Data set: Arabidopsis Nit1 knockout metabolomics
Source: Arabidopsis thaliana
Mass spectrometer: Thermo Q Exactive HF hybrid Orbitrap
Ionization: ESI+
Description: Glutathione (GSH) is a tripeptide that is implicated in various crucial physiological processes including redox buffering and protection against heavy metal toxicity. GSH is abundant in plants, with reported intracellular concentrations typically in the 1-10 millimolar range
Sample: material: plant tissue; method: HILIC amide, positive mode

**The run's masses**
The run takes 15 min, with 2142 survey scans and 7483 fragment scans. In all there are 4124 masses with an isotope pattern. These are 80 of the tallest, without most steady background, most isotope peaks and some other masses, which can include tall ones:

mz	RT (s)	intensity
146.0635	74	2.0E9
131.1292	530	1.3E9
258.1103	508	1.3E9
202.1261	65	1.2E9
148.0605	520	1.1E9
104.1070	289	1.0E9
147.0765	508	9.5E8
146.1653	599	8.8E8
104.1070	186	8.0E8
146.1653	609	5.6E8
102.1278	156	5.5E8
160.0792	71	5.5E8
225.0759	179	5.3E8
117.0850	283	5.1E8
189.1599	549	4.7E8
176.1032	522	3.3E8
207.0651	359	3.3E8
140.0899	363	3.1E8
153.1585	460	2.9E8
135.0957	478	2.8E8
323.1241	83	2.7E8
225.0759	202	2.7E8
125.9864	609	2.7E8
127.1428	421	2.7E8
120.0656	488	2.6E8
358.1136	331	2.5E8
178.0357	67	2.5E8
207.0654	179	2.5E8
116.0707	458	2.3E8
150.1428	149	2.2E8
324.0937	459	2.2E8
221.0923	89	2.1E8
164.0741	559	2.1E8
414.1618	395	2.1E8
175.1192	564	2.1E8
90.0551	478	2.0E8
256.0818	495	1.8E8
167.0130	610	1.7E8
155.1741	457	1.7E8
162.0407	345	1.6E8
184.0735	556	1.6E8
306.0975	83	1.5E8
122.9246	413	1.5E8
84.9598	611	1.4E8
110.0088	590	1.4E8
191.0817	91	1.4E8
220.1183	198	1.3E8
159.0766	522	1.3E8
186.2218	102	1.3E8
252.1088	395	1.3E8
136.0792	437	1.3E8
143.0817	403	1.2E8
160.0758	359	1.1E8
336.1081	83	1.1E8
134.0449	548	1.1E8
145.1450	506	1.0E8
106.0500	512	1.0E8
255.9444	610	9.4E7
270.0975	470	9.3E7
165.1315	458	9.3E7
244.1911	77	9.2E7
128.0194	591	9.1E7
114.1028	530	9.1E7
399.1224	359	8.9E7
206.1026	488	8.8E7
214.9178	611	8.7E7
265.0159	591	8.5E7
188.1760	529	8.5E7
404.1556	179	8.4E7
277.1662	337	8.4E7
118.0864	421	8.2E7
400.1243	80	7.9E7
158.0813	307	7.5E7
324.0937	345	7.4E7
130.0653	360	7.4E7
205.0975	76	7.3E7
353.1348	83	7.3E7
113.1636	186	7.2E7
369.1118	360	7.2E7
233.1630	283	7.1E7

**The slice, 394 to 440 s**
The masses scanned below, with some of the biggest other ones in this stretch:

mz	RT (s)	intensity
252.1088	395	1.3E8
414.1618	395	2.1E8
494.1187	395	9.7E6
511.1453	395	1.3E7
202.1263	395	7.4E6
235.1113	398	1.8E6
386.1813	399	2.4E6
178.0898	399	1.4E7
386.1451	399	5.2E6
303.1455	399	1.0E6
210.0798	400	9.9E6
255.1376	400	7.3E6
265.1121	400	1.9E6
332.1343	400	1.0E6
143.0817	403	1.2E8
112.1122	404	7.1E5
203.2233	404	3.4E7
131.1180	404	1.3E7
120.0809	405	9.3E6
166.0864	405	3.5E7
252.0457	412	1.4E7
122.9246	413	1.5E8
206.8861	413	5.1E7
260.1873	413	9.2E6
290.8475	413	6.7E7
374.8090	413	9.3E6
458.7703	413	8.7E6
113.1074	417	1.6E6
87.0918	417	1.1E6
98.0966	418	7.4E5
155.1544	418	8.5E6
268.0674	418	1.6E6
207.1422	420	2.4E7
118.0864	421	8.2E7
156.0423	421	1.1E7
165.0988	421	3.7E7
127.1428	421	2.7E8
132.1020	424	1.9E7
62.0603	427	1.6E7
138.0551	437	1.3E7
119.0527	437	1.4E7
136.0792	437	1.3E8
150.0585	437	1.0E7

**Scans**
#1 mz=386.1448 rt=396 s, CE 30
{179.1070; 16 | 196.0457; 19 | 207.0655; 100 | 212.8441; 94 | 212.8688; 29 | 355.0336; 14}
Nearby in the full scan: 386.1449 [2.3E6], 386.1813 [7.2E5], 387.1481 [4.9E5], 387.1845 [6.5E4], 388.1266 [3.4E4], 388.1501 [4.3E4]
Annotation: Ion formula C17H24NO9+; adduct and structure open. This scan alone may not settle the call. Much of the strong signal is not assigned to this ion.

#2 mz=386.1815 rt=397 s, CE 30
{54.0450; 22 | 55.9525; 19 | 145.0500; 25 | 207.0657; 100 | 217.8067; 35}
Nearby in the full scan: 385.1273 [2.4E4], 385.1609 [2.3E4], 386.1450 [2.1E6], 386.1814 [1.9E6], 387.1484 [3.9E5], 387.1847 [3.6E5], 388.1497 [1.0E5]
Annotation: Ion formula C18H28NO8+; adduct and structure open.
Peak formulas, by exact mass: 207.0657 C11H11O4+; 145.0500 C6H9O4+

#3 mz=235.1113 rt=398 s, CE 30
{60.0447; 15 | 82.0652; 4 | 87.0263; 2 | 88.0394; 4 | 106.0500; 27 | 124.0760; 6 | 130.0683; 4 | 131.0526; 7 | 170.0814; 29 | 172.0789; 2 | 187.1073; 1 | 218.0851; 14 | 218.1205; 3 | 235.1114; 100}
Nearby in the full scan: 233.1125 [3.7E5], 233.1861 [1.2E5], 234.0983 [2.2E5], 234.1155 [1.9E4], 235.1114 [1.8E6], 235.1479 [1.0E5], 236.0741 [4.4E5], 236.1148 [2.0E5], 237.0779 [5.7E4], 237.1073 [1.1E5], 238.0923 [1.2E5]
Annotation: Likely formula C9H18N2O3S ([M+H]+, ion C9H19N2O3S+).
Peak formulas, by exact mass: 235.1114 precursor; 218.0851 C9H16NO3S+ (loss of NH3); 172.0789 C8H14NOS+ (loss of CH5NO2); 170.0814 C8H12NO3+; 131.0526 C6H11OS+; 130.0683 C6H12NS+; 124.0760 C7H10NO+; 106.0500 C3H8NO3+; 88.0394 C3H6NO2+; 87.0263 C4H7S+; 82.0652 C5H8N+; 60.0447 C2H6NO+

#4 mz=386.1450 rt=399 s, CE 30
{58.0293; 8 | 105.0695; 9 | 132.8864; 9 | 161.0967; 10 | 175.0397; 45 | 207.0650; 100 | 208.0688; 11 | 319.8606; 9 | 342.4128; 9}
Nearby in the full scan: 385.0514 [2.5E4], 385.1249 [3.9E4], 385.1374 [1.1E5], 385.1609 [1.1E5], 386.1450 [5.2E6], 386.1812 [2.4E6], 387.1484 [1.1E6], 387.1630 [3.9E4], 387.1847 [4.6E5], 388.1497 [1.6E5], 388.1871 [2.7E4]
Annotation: Ion formula C17H24NO9+; adduct and structure open.
Peak formulas, by exact mass: 207.0650 C11H11O4+; 175.0397 C10H7O3+; 161.0967 C11H13O+; 105.0695 C8H9+

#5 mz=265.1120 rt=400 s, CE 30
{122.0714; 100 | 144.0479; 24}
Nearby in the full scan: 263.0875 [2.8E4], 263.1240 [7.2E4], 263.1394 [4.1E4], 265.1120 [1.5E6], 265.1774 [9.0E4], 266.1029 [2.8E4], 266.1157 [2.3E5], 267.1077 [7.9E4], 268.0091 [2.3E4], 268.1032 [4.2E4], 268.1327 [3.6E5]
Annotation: Ion formula C12H17N4OS+; adduct and structure open. Likely class: Diazines.
Peak formulas, by exact mass: 144.0479 C6H10NOS+; 122.0714 C6H8N3+

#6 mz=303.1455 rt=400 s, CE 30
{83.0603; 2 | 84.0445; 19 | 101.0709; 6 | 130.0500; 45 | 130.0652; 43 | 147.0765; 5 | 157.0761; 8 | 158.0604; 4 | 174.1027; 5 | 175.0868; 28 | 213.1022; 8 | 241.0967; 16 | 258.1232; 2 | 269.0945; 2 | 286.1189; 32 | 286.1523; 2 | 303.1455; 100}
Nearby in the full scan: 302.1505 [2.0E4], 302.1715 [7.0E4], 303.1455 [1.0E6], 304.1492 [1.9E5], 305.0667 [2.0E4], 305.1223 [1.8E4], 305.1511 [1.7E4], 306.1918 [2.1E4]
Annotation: Ion formula C15H19N4O3+; adduct and structure open. Likely class: Carboxylic acids and derivatives.
Peak formulas, by exact mass: 303.1455 precursor; 286.1189 C15H16N3O3+ (loss of NH3); 241.0967 C14H13N2O2+ (loss of CH6N2O); 213.1022 C13H13N2O+ (loss of C2H6N2O2); 175.0868 C10H11N2O+; 174.1027 C10H12N3+; 158.0604 C10H8NO+; 157.0761 C10H9N2+; 147.0765 C5H11N2O3+; 130.0652 C9H8N+; 130.0500 C5H8NO3+; 101.0709 C4H9N2O+; 84.0445 C4H6NO+; 83.0603 C4H7N2+

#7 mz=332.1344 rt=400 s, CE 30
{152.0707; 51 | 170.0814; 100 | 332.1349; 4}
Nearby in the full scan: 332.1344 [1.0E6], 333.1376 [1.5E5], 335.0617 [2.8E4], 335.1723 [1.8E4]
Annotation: Likely formula C14H21NO8 ([M+H]+, ion C14H22NO8+). Likely class: Pyridines and derivatives.
Structure candidates for C14H21NO8 [M+H]+, most likely first: Pyridoxine + O-Hex, Cc1ncc(COC2OC(CO)C(O)C(O)C2O)c(CO)c1O, p=16%; Cc1ncc(CO)c(CO)c1OC1OC(CO)C(O)C(O)C1O (in silico), p=5%; something else, p=79%
Peak formulas, by exact mass: 332.1349 precursor; 170.0814 C8H12NO3+; 152.0707 C8H10NO2+

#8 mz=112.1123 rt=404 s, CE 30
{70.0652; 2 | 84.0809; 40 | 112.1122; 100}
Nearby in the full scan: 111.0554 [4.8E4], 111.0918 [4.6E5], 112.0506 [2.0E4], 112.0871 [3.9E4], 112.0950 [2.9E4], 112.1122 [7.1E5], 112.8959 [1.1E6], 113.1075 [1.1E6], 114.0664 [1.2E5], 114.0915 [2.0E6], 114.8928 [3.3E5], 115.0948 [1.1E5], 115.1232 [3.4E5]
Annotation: Ion formula C7H14N+; adduct and structure open. May be an in-source fragment.
Peak formulas, by exact mass: 112.1122 precursor; 84.0809 C5H10N+ (loss of C2H4); 70.0652 C4H8N+ (loss of C3H6)

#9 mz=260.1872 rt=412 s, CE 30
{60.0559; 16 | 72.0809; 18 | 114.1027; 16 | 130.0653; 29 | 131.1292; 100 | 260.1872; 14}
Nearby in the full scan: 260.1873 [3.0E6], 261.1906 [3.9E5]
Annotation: Likely formula C14H21N5 ([M+H]+, ion C14H22N5+). Likely class: Indoles and derivatives.
Structure candidates for C14H21N5 [M+H]+, most likely first: N=C(N)NCCCCNCc1c[nH]c2ccccc12, p=46%; N=C(NCCCCN)NCc1c[nH]c2ccccc12, p=8%; N=C(N)N(CCCCN)Cc1c[nH]c2ccccc12 (in silico), p=3%; something else, p=43%
Peak formulas, by exact mass: 260.1872 precursor; 131.1292 C5H15N4+; 130.0653 C9H8N+; 114.1027 C5H12N3+; 72.0809 C4H10N+

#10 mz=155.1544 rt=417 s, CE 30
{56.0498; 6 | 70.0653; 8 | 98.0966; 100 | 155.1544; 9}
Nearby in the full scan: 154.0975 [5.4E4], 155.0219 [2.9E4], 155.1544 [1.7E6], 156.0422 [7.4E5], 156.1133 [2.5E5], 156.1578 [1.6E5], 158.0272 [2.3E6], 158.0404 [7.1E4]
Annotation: Likely formula C9H18N2 ([M+H]+, ion C9H19N2+).
Structure candidates for C9H18N2 [M+H]+, most likely first: N,N'-bis(prop-2-enyl)propane-1,3-diamine, C=CCNCCCNCC=C, p=25%; something else, p=75%
Peak formulas, by exact mass: 155.1544 precursor; 98.0966 C6H12N+ (loss of C3H7N); 70.0653 C4H8N+ (loss of C5H11N); 56.0498 C3H6N+ (loss of C6H13N)

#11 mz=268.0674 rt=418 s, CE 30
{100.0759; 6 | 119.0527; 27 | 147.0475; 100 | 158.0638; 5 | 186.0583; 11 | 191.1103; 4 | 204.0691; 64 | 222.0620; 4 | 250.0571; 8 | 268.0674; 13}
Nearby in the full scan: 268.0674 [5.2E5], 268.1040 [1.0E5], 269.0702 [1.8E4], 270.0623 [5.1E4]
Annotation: Likely formula C9H17NO4S2 ([M+H]+, ion C9H18NO4S2+). Likely class: Carboxylic acids and derivatives.
Peak formulas, by exact mass: 268.0674 precursor; 250.0571 C9H16NO3S2+ (loss of H2O); 222.0620 C8H16NO2S2+ (loss of CH2O2); 204.0691 C8H14NO3S+ (loss of CH4OS); 186.0583 C8H12NO2S+; 158.0638 C7H12NOS+; 147.0475 C6H11O2S+; 119.0527 C5H11OS+; 100.0759 C5H10NO+

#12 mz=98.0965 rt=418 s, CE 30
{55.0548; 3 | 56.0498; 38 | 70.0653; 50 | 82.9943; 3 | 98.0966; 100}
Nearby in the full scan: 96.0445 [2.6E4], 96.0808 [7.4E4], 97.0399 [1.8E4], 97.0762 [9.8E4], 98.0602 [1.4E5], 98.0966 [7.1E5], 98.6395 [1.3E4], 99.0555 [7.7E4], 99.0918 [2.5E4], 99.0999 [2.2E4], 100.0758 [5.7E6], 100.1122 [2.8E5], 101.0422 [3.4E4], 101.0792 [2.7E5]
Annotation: Comes out with scan 10, which has this ion among its fragments, so it may be a piece formed before the scan. Without that clue: Ion formula C6H12N+; adduct and structure open.
Peak formulas, by exact mass: 98.0966 precursor; 70.0653 C4H8N+ (loss of C2H4); 56.0498 C3H6N+ (loss of C3H6); 55.0548 C4H7+ (loss of C2H5N)

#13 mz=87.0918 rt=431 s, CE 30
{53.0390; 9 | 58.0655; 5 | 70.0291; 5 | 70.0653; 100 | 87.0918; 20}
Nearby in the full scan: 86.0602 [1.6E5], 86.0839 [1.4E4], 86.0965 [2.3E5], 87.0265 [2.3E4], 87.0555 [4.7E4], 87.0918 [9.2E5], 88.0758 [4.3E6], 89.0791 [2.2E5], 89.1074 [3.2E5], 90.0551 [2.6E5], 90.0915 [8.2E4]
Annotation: Likely formula C4H10N2 ([M+H]+, ion C4H11N2+). This scan alone may not settle the call.
Structure candidates for C4H10N2 [M+H]+, most likely first: 2-methylcyclopropane-1,1-diamine, CC1CC1(N)N, p=12%; 3-iminobutan-2-amine, CC(=N)C(C)N, p=6%; 1-imino-2-methylpropan-2-amine, CC(C)(N)C=N, p=5%; something else, p=77%
Peak formulas, by exact mass: 87.0918 precursor; 70.0653 C4H8N+ (loss of NH3); 58.0655 C3H8N+ (loss of CH3N)

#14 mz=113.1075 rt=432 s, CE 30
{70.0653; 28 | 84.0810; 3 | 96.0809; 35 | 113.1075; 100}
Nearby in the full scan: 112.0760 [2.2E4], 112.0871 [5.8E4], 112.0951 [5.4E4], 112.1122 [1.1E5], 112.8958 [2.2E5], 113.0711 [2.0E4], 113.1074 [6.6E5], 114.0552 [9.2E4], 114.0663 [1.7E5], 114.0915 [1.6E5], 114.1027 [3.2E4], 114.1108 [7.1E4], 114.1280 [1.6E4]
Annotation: Likely formula C6H12N2 ([M+H]+, ion C6H13N2+).
Peak formulas, by exact mass: 113.1075 precursor; 96.0809 C6H10N+ (loss of NH3); 84.0810 C5H10N+ (loss of CH3N); 70.0653 C4H8N+ (loss of C2H5N)

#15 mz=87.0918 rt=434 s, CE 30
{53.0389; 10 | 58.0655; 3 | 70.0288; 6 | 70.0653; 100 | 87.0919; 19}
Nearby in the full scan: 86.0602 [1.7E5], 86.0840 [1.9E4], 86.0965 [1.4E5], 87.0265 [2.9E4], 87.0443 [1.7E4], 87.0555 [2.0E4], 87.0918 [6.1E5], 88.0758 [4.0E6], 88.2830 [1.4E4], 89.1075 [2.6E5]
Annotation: Likely formula C4H10N2 ([M+H]+, ion C4H11N2+). This scan alone may not settle the call.
Structure candidates for C4H10N2 [M+H]+, most likely first: 2-methylcyclopropane-1,1-diamine, CC1CC1(N)N, p=12%; 3-iminobutan-2-amine, CC(=N)C(C)N, p=6%; 1-imino-2-methylpropan-2-amine, CC(C)(N)C=N, p=5%; something else, p=77%
Peak formulas, by exact mass: 87.0919 precursor; 70.0653 C4H8N+ (loss of NH3)

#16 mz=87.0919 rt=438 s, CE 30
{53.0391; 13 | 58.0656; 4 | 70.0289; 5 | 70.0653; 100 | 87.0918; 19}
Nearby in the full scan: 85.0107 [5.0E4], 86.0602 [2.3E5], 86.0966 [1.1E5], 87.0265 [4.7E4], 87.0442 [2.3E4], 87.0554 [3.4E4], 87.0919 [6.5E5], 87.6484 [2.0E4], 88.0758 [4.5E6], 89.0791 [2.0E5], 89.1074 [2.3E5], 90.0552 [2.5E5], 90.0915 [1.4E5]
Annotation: Likely formula C4H10N2 ([M+H]+, ion C4H11N2+). This scan alone may not settle the call.
Structure candidates for C4H10N2 [M+H]+, most likely first: 2-methylcyclopropane-1,1-diamine, CC1CC1(N)N, p=12%; 3-iminobutan-2-amine, CC(=N)C(C)N, p=6%; 1-imino-2-methylpropan-2-amine, CC(C)(N)C=N, p=5%; something else, p=77%
Peak formulas, by exact mass: 87.0918 precursor; 70.0653 C4H8N+ (loss of NH3); 58.0656 C3H8N+ (loss of CH3N)

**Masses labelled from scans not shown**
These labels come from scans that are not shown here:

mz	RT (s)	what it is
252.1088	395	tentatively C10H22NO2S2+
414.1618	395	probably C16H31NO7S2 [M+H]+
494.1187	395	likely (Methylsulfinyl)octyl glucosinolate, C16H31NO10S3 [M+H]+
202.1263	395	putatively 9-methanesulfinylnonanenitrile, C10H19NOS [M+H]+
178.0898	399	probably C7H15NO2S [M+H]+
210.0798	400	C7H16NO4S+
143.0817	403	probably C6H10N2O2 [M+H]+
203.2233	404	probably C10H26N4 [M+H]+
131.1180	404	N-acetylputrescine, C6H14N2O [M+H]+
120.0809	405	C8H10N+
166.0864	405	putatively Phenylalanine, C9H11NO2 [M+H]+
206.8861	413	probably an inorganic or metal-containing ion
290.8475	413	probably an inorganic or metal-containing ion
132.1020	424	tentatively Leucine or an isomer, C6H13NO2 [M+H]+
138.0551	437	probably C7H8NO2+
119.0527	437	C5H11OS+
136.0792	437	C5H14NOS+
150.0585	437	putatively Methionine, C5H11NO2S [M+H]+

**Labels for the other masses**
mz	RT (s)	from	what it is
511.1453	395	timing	probably [M+NH4]+ of the molecule that gives 494.1187 (likely (Methylsulfinyl)octyl glucosinolate)
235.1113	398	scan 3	probably C9H18N2O3S [M+H]+
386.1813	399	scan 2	C18H28NO8+
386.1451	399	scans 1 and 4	probably C17H24NO9+ (the spectrum may be mixed)
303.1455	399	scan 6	C15H19N4O3+
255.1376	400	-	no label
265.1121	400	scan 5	C12H17N4OS+
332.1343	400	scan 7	probably C14H21NO8 [M+H]+
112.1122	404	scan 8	C7H14N+
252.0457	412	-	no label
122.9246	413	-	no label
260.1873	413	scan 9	probably C14H21N5 [M+H]+
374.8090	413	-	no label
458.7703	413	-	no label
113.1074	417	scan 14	probably C6H12N2 [M+H]+
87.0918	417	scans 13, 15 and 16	probably C4H10N2 [M+H]+
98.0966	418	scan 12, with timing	C6H12N+, probably an in-source fragment of the molecule that gives 155.1544 (C9H18N2)
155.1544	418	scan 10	probably C9H18N2 [M+H]+
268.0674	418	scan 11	probably C9H17NO4S2 [M+H]+
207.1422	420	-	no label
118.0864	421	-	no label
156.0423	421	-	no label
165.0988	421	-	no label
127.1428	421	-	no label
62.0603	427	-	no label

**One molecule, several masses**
- At 395 s, 2 masses probably come from one molecule, likely (Methylsulfinyl)octyl glucosinolate (C16H31NO10S3): 494.1187 [M+H]+ and 511.1453 [M+NH4]+.
- At 418 s, 2 masses probably come from one molecule, C9H18N2: 155.1544 [M+H]+ and 98.0966 fragment.